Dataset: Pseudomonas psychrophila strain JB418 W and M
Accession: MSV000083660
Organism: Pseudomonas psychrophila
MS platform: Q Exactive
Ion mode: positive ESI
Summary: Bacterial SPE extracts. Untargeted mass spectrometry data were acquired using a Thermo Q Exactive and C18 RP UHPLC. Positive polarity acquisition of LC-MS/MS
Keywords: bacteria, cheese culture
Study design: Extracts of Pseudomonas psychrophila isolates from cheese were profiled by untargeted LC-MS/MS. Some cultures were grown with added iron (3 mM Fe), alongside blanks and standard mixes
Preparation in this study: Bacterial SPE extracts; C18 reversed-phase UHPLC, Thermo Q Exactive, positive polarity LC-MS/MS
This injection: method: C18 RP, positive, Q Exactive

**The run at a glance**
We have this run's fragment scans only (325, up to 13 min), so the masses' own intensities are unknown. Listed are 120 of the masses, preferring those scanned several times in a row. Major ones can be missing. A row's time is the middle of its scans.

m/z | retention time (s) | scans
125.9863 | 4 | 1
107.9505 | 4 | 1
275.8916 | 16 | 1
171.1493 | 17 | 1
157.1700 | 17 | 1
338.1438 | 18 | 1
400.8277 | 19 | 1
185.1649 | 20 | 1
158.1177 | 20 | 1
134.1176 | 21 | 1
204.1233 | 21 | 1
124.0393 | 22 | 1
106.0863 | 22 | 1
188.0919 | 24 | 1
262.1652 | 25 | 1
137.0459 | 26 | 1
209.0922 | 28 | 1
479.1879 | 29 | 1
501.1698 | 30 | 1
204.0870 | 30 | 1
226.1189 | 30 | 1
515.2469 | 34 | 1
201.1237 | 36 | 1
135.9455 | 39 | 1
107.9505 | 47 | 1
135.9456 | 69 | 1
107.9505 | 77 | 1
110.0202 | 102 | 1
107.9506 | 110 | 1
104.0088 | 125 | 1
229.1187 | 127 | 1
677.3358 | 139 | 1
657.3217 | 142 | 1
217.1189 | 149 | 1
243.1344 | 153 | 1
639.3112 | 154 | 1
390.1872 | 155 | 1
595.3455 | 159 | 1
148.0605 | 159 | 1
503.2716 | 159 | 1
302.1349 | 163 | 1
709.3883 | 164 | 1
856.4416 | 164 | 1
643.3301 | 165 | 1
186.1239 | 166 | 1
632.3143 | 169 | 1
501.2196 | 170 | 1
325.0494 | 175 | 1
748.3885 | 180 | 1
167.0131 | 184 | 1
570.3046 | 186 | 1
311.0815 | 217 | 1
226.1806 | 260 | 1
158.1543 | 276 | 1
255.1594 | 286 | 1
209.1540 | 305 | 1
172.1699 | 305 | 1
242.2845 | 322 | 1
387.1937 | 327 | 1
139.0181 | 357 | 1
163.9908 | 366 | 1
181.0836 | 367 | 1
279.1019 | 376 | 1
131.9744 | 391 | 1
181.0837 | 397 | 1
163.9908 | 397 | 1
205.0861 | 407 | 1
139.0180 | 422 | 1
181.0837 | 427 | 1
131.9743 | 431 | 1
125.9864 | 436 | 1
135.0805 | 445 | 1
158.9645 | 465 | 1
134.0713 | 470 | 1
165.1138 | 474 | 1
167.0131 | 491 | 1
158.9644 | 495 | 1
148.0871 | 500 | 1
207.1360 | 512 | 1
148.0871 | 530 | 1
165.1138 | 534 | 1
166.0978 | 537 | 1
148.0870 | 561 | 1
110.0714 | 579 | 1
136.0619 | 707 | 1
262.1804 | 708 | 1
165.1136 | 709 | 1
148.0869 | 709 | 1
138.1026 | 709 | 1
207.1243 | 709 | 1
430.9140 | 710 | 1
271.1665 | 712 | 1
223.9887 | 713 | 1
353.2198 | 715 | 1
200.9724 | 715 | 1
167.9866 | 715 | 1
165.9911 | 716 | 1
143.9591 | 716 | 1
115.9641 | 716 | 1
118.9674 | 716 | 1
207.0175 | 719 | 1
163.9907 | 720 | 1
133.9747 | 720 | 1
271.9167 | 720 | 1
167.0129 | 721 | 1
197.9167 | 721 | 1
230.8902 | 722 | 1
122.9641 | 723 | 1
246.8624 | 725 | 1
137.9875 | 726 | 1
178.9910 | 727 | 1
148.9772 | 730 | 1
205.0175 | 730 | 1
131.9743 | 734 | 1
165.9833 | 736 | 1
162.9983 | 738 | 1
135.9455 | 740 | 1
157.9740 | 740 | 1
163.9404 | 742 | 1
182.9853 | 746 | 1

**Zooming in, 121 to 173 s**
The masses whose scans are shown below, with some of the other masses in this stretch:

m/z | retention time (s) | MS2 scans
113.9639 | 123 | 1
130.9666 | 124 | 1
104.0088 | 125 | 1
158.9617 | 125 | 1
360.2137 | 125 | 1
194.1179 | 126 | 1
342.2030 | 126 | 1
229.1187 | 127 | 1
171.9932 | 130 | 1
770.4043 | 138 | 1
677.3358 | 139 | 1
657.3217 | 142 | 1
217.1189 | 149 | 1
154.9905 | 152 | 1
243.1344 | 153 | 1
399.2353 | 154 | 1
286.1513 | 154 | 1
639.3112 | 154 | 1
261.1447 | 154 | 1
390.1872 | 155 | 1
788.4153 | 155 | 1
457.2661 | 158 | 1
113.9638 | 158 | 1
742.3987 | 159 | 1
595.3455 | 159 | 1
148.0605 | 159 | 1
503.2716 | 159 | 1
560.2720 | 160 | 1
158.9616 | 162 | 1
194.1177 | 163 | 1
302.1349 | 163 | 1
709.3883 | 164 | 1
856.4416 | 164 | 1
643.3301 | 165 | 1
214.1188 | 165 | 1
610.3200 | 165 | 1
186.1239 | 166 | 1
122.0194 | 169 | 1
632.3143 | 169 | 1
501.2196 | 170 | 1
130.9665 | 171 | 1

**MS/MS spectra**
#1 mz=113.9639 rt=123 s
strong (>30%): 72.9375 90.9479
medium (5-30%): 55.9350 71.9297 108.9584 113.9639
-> Likely inorganic or metal-containing ion. Confidence 0.80.

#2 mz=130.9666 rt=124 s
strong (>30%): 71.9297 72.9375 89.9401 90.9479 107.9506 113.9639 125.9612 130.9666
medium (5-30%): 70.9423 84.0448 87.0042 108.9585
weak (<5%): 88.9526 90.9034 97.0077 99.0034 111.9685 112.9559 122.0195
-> Likely inorganic or metal-containing ion. Confidence 0.80.

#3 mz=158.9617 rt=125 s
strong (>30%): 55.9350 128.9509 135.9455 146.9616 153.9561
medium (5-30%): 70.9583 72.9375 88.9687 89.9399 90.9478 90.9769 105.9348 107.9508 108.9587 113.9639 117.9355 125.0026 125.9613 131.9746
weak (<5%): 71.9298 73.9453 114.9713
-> Likely salt cluster ion. Confidence 0.80.

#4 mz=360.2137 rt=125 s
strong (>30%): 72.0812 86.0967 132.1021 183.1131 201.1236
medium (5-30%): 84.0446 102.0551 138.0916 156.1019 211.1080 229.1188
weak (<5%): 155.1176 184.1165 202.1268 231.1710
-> [M+H]+ of C16H29N3O6; a weak lead is Glu-Val-Leu, CC(C)CC(NC(=O)C(NC(=O)C(N)CCC(=O)O)C(C)C)C(=O)O or something close to it. Confidence 0.52. Class: Carboxylic acids and derivatives.
Assigned peaks:
- 72.0812 C4H10N+
- 84.0446 C4H6NO+
- 86.0967 C5H12N+
- 102.0551 C4H8NO2+
- 132.1021 C6H14NO2+
- 138.0916 C8H12NO+
- 155.1176 C8H15N2O+
- 156.1019 C8H14NO2+
- 183.1131 C9H15N2O2+
- 201.1236 C9H17N2O3+
- 211.1080 C10H15N2O3+
- 229.1188 C10H17N2O4+
Structure candidates for C16H29N3O6 [M+H]+, most likely first:
- 0.36 Glu-Val-Leu, CC(C)CC(NC(=O)C(NC(=O)C(N)CCC(=O)O)C(C)C)C(=O)O
- 0.05 Glu-Val-Ile, CCC(C)C(NC(=O)C(NC(=O)C(N)CCC(=O)O)C(C)C)C(=O)O
- 0.59 not listed

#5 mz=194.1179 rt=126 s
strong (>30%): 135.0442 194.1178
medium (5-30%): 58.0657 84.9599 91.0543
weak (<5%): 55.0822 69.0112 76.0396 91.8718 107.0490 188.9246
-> Tentatively (4-carboxyphenyl)methyl-trimethylazanium, C[N+](C)(C)Cc1ccc(C(=O)O)cc1 (C11H16NO2, [M]+). Confidence 0.56.
Assigned peaks:
- 58.0657 C3H8N+
- 76.0396 C2H6NO2+
- 91.0543 C7H7+
- 135.0442 C8H7O2+ (loss of C3H9N)
- 194.1178 precursor
Structure candidates for C11H16NO2 [M]+, most likely first:
- 0.56 (4-carboxyphenyl)methyl-trimethylazanium, C[N+](C)(C)Cc1ccc(C(=O)O)cc1
- 0.06 (3-carboxyphenyl)methyl-trimethylazanium, C[N+](C)(C)Cc1cccc(C(=O)O)c1
- 0.38 not listed

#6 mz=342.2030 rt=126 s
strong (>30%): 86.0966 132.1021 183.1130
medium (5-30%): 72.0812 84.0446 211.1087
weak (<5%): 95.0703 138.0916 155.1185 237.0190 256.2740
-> Elutes with scan 4, and together they fit one molecule, C16H29N3O6, as [M+H]+ there and [M+H-H2O]+ here. So this ion is probably C16H28N3O5+.
Assigned peaks:
- 72.0812 C4H10N+
- 84.0446 C4H6NO+
- 86.0966 C5H12N+
- 132.1021 C6H14NO2+
- 138.0916 C8H12NO+
- 183.1130 C9H15N2O2+
- 211.1087 C10H15N2O3+
Structure candidates for C16H27N3O5 [M+H]+, most likely first:
- 0.09 CC(C)CC(NC(=O)C(NC(=O)C1CCC(=O)N1)C(C)C)C(=O)O (in silico)
- 0.04 CCC(C)C(NC(=O)C(NC(=O)C1CCC(=O)N1)C(C)C)C(=O)O (in silico)
- 0.87 not listed

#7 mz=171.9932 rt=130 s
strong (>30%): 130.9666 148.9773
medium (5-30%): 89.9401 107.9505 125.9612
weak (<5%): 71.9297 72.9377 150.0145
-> Likely inorganic or metal-containing ion. Confidence 0.80.

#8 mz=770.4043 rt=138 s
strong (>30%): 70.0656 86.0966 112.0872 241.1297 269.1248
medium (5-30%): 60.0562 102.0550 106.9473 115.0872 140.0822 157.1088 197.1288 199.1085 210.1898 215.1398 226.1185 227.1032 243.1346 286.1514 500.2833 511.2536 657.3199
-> No confident formula. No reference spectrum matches.

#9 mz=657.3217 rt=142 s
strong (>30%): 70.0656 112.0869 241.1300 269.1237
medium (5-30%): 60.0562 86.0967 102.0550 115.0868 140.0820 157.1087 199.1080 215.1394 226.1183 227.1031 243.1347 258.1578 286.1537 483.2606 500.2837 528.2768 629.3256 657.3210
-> Best ion formula, uncertain: C30H46N6NaO9+. Another ion of the same compound would help confirm this. Confidence 0.76.
Assigned peaks:
- 70.0656 C4H8N+
- 86.0967 C5H12N+
- 102.0550 C4H8NO2+
- 112.0869 C5H10N3+
- 115.0868 C5H11N2O+
- 140.0820 C6H10N3O+
- 157.1087 C6H13N4O+
- 199.1080 C9H15N2O3+
- 215.1394 C10H19N2O3+
- 226.1183 C10H16N3O3+
- 227.1031 C10H15N2O4+
- 241.1300 C10H17N4O3+
- 258.1578 C13H21N3NaO+
- 269.1237 C10H21O8+
- 286.1537 C14H21N3NaO2+
- 528.2768 C22H41N4NaO9+•
- 629.3256 C29H46N6NaO8+ (loss of CO)
- 657.3210 precursor

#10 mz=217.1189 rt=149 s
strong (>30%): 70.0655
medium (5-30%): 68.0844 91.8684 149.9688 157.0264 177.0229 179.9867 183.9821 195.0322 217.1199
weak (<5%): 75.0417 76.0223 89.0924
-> C9H17N2O4+; most likely C9H16N2O4 as [M+H]+. No structure assigned. Confidence 0.82. Class: Carboxylic acids and derivatives.
Assigned peaks:
- 70.0655 C4H8N+
- 217.1199 precursor

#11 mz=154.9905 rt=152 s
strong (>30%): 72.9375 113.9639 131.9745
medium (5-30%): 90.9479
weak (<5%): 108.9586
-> Likely inorganic or metal-containing ion. Confidence 0.80.

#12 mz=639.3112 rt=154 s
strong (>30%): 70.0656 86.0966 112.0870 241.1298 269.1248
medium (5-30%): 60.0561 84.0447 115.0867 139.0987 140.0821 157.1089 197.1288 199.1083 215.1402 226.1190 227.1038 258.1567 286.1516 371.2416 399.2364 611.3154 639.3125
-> Neutral losses: CO to 611.3154. No confident formula. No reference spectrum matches.

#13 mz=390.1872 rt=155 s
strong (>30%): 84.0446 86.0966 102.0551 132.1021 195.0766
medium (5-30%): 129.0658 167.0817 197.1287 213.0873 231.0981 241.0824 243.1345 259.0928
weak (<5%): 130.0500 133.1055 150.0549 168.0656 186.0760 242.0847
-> [M+H]+ of C16H27N3O8; a weak lead is Glu-Glu-Leu, CC(C)CC(NC(=O)C(CCC(=O)O)NC(=O)C(N)CCC(=O)O)C(=O)O or something close to it. Confidence 0.52. Class: Polypeptides.
Assigned peaks:
- 84.0446 C4H6NO+
- 86.0966 C5H12N+
- 102.0551 C4H8NO2+
- 129.0658 C5H9N2O2+
- 130.0500 C5H8NO3+
- 132.1021 C6H14NO2+
- 167.0817 C8H11N2O2+
- 168.0656 C8H10NO3+
- 195.0766 C9H11N2O3+
- 197.1287 C10H17N2O2+
- 213.0873 C9H13N2O4+
- 231.0981 C9H15N2O5+
- 241.0824 C10H13N2O5+
- 243.1345 C11H19N2O4+
- 259.0928 C10H15N2O6+
Structure candidates for C16H27N3O8 [M+H]+, most likely first:
- 0.34 Glu-Glu-Leu, CC(C)CC(NC(=O)C(CCC(=O)O)NC(=O)C(N)CCC(=O)O)C(=O)O
- 0.10 Glu-Glu-Ile, CCC(C)C(NC(=O)C(CCC(=O)O)NC(=O)C(N)CCC(=O)O)C(=O)O
- 0.56 not listed

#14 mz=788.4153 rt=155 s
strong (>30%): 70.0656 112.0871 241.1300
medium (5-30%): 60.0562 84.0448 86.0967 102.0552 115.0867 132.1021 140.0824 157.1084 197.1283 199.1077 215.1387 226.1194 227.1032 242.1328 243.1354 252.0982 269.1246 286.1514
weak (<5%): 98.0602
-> C33H58N9O13+; most likely C33H57N9O13 as [M+H]+. No structure assigned. Confidence 0.82. Class: Polypeptides.
Assigned peaks:
- 70.0656 C4H8N+
- 84.0448 C4H6NO+
- 86.0967 C5H12N+
- 98.0602 C5H8NO+
- 102.0552 C4H8NO2+
- 112.0871 C5H10N3+
- 115.0867 C5H11N2O+
- 132.1021 C6H14NO2+
- 140.0824 C6H10N3O+
- 157.1084 C6H13N4O+
- 197.1283 C10H17N2O2+
- 199.1077 C9H15N2O3+
- 215.1387 C10H19N2O3+
- 226.1194 C10H16N3O3+
- 227.1032 C10H15N2O4+
- 241.1300 C10H17N4O3+
- 252.0982 C11H14N3O4+
- 269.1246 C11H17N4O4+
- 286.1514 C11H20N5O4+

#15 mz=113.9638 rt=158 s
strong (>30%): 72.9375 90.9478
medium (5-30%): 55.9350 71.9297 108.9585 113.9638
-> Likely inorganic or metal-containing ion. Confidence 0.80.

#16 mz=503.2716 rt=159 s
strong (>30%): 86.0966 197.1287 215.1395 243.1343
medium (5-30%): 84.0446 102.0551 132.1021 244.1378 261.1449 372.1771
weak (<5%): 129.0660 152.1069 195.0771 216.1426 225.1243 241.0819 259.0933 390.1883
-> [M+H]+ of C22H38N4O9; a weak lead is CC(C)CC(N)C(=O)NC(CCC(=O)O)C(=O)NC(CCC(=O)O)C(=O)NC(CC(C)C)C(=O)O or something close to it. Confidence 0.52. Class: Polypeptides.
Assigned peaks:
- 84.0446 C4H6NO+
- 86.0966 C5H12N+
- 102.0551 C4H8NO2+
- 132.1021 C6H14NO2+
- 197.1287 C10H17N2O2+
- 215.1395 C10H19N2O3+
- 241.0819 C10H13N2O5+
- 243.1343 C11H19N2O4+
- 259.0933 C10H15N2O6+
- 261.1449 C11H21N2O5+
- 372.1771 C16H26N3O7+
Structure candidates for C22H38N4O9 [M+H]+, most likely first:
- 0.34 CC(C)CC(N)C(=O)NC(CCC(=O)O)C(=O)NC(CCC(=O)O)C(=O)NC(CC(C)C)C(=O)O
- 0.66 not listed

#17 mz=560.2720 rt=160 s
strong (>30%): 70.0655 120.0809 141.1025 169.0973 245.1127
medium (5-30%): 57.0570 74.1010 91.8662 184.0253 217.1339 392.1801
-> [M+H]+ of C27H37N5O8; probably CC(N)C(=O)N1CCCC1C(=O)NC(Cc1ccccc1)C(=O)N1CCCC1C(=O)NC(CCC(=O)O)C(=O)O or a near isomer. Confidence 0.76. Class: Polypeptides.
Assigned peaks:
- 70.0655 C4H8N+
- 120.0809 C8H10N+
- 141.1025 C7H13N2O+
- 169.0973 C8H13N2O2+
- 217.1339 C13H17N2O+
- 245.1127 C10H17N2O5+

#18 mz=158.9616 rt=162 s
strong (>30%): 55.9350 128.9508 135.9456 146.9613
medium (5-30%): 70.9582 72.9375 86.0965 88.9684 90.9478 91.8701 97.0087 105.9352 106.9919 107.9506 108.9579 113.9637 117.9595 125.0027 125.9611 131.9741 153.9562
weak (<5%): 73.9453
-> Likely salt cluster ion. Confidence 0.80.

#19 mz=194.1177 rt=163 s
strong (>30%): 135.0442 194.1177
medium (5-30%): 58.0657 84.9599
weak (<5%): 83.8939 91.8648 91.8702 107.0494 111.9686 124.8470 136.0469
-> Tentatively (4-carboxyphenyl)methyl-trimethylazanium, C[N+](C)(C)Cc1ccc(C(=O)O)cc1 (C11H16NO2, [M]+). Confidence 0.57.
Assigned peaks:
- 58.0657 C3H8N+
- 107.0494 C7H7O+ (loss of C4H9NO)
- 135.0442 C8H7O2+ (loss of C3H9N)
- 194.1177 precursor
Structure candidates for C11H16NO2 [M]+, most likely first:
- 0.57 (4-carboxyphenyl)methyl-trimethylazanium, C[N+](C)(C)Cc1ccc(C(=O)O)cc1
- 0.06 (3-carboxyphenyl)methyl-trimethylazanium, C[N+](C)(C)Cc1cccc(C(=O)O)c1
- 0.37 not listed

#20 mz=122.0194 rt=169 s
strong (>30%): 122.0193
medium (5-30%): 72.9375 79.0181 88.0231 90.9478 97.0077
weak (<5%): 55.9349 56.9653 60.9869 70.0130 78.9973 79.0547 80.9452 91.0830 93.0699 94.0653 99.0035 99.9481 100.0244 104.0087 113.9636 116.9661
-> Neutral losses: H2O to 104.0087. No confident formula. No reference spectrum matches.

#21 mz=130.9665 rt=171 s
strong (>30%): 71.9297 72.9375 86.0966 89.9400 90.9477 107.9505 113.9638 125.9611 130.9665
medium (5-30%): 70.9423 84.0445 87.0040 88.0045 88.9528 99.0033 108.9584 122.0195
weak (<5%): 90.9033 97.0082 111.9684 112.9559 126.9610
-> Reads as iron adduct ion (FeC2H5NO2+). Confidence 0.97.

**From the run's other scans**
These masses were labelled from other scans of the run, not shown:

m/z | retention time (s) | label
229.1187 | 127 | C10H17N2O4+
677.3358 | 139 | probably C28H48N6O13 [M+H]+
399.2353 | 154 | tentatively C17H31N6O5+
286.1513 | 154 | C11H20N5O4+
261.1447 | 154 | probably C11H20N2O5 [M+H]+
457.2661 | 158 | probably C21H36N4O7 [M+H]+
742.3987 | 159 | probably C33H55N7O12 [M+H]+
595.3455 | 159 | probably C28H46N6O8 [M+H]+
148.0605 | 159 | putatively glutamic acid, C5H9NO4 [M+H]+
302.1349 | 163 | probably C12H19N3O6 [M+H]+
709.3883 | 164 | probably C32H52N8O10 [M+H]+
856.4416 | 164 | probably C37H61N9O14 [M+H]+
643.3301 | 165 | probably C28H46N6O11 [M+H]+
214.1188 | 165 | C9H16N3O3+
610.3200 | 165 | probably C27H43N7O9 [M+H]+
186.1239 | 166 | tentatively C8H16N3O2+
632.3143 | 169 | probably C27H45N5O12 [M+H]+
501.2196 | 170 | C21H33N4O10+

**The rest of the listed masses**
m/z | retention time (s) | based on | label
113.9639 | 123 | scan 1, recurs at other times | probably an inorganic or metal-containing ion (perhaps background, or a peak's tail)
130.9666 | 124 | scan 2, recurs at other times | probably an inorganic or metal-containing ion (perhaps background, or a peak's tail)
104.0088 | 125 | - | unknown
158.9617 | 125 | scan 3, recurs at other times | probably a salt cluster ion (perhaps background, or a peak's tail)
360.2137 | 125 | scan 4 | tentatively Glu-Val-Leu or an isomer, C16H29N3O6 [M+H]+
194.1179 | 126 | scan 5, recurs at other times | tentatively (4-carboxyphenyl)methyl-trimethylazanium, C11H16NO2 [M]+, usually a lab contaminant (perhaps background, or a peak's tail)
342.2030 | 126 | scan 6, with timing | probably [M+H-H2O]+ of the molecule that gives 360.2137 (tentatively Glu-Val-Leu or an isomer)
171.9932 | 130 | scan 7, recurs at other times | probably an inorganic or metal-containing ion (perhaps background, or a peak's tail)
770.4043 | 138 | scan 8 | unknown
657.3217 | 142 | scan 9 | tentatively C30H46N6NaO9+
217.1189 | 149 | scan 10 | probably C9H16N2O4 [M+H]+
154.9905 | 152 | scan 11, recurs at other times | probably an inorganic or metal-containing ion (perhaps background, or a peak's tail)
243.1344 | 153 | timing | probably [M+H-H2O]+ of the molecule that gives 261.1447 (C11H20N2O5)
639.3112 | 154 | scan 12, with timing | probably [M+2Na-H]+ of the molecule that gives 595.3455 (C28H46N6O8)
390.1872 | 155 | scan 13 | tentatively Glu-Glu-Leu or an isomer, C16H27N3O8 [M+H]+
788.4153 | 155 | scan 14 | probably C33H57N9O13 [M+H]+
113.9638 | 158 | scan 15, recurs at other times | probably an inorganic or metal-containing ion (perhaps background, or a peak's tail)
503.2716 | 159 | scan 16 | tentatively CC(C)CC(N)C(=O)NC(CCC(=O)O)C(=O)NC(CCC(=O)O)C(=O)NC(CC(C)C)C(=O)O or an isomer, C22H38N4O9 [M+H]+
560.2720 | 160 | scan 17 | likely CC(N)C(=O)N1CCCC1C(=O)NC(Cc1ccccc1)C(=O)N1CCCC1C(=O)NC(CCC(=O)O)C(=O)O or an isomer, C27H37N5O8 [M+H]+
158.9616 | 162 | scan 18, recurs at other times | probably a salt cluster ion (perhaps background, or a peak's tail)
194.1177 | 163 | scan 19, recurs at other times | tentatively (4-carboxyphenyl)methyl-trimethylazanium, C11H16NO2 [M]+, usually a lab contaminant (perhaps background, or a peak's tail)
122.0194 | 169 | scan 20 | unknown
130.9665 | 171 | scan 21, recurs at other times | probably an iron adduct ion (perhaps background, or a peak's tail)

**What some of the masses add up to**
- At 125 s, 2 masses probably come from one molecule, tentatively Glu-Val-Leu or an isomer (C16H29N3O6): 360.2137 [M+H]+ and 342.2030 [M+H-H2O]+.
- At 154 s, 2 masses probably come from one molecule, C11H20N2O5: 261.1447 [M+H]+ and 243.1344 [M+H-H2O]+.
- At 159 s, 2 masses probably come from one molecule, C28H46N6O8: 595.3455 [M+H]+ and 639.3112 [M+2Na-H]+.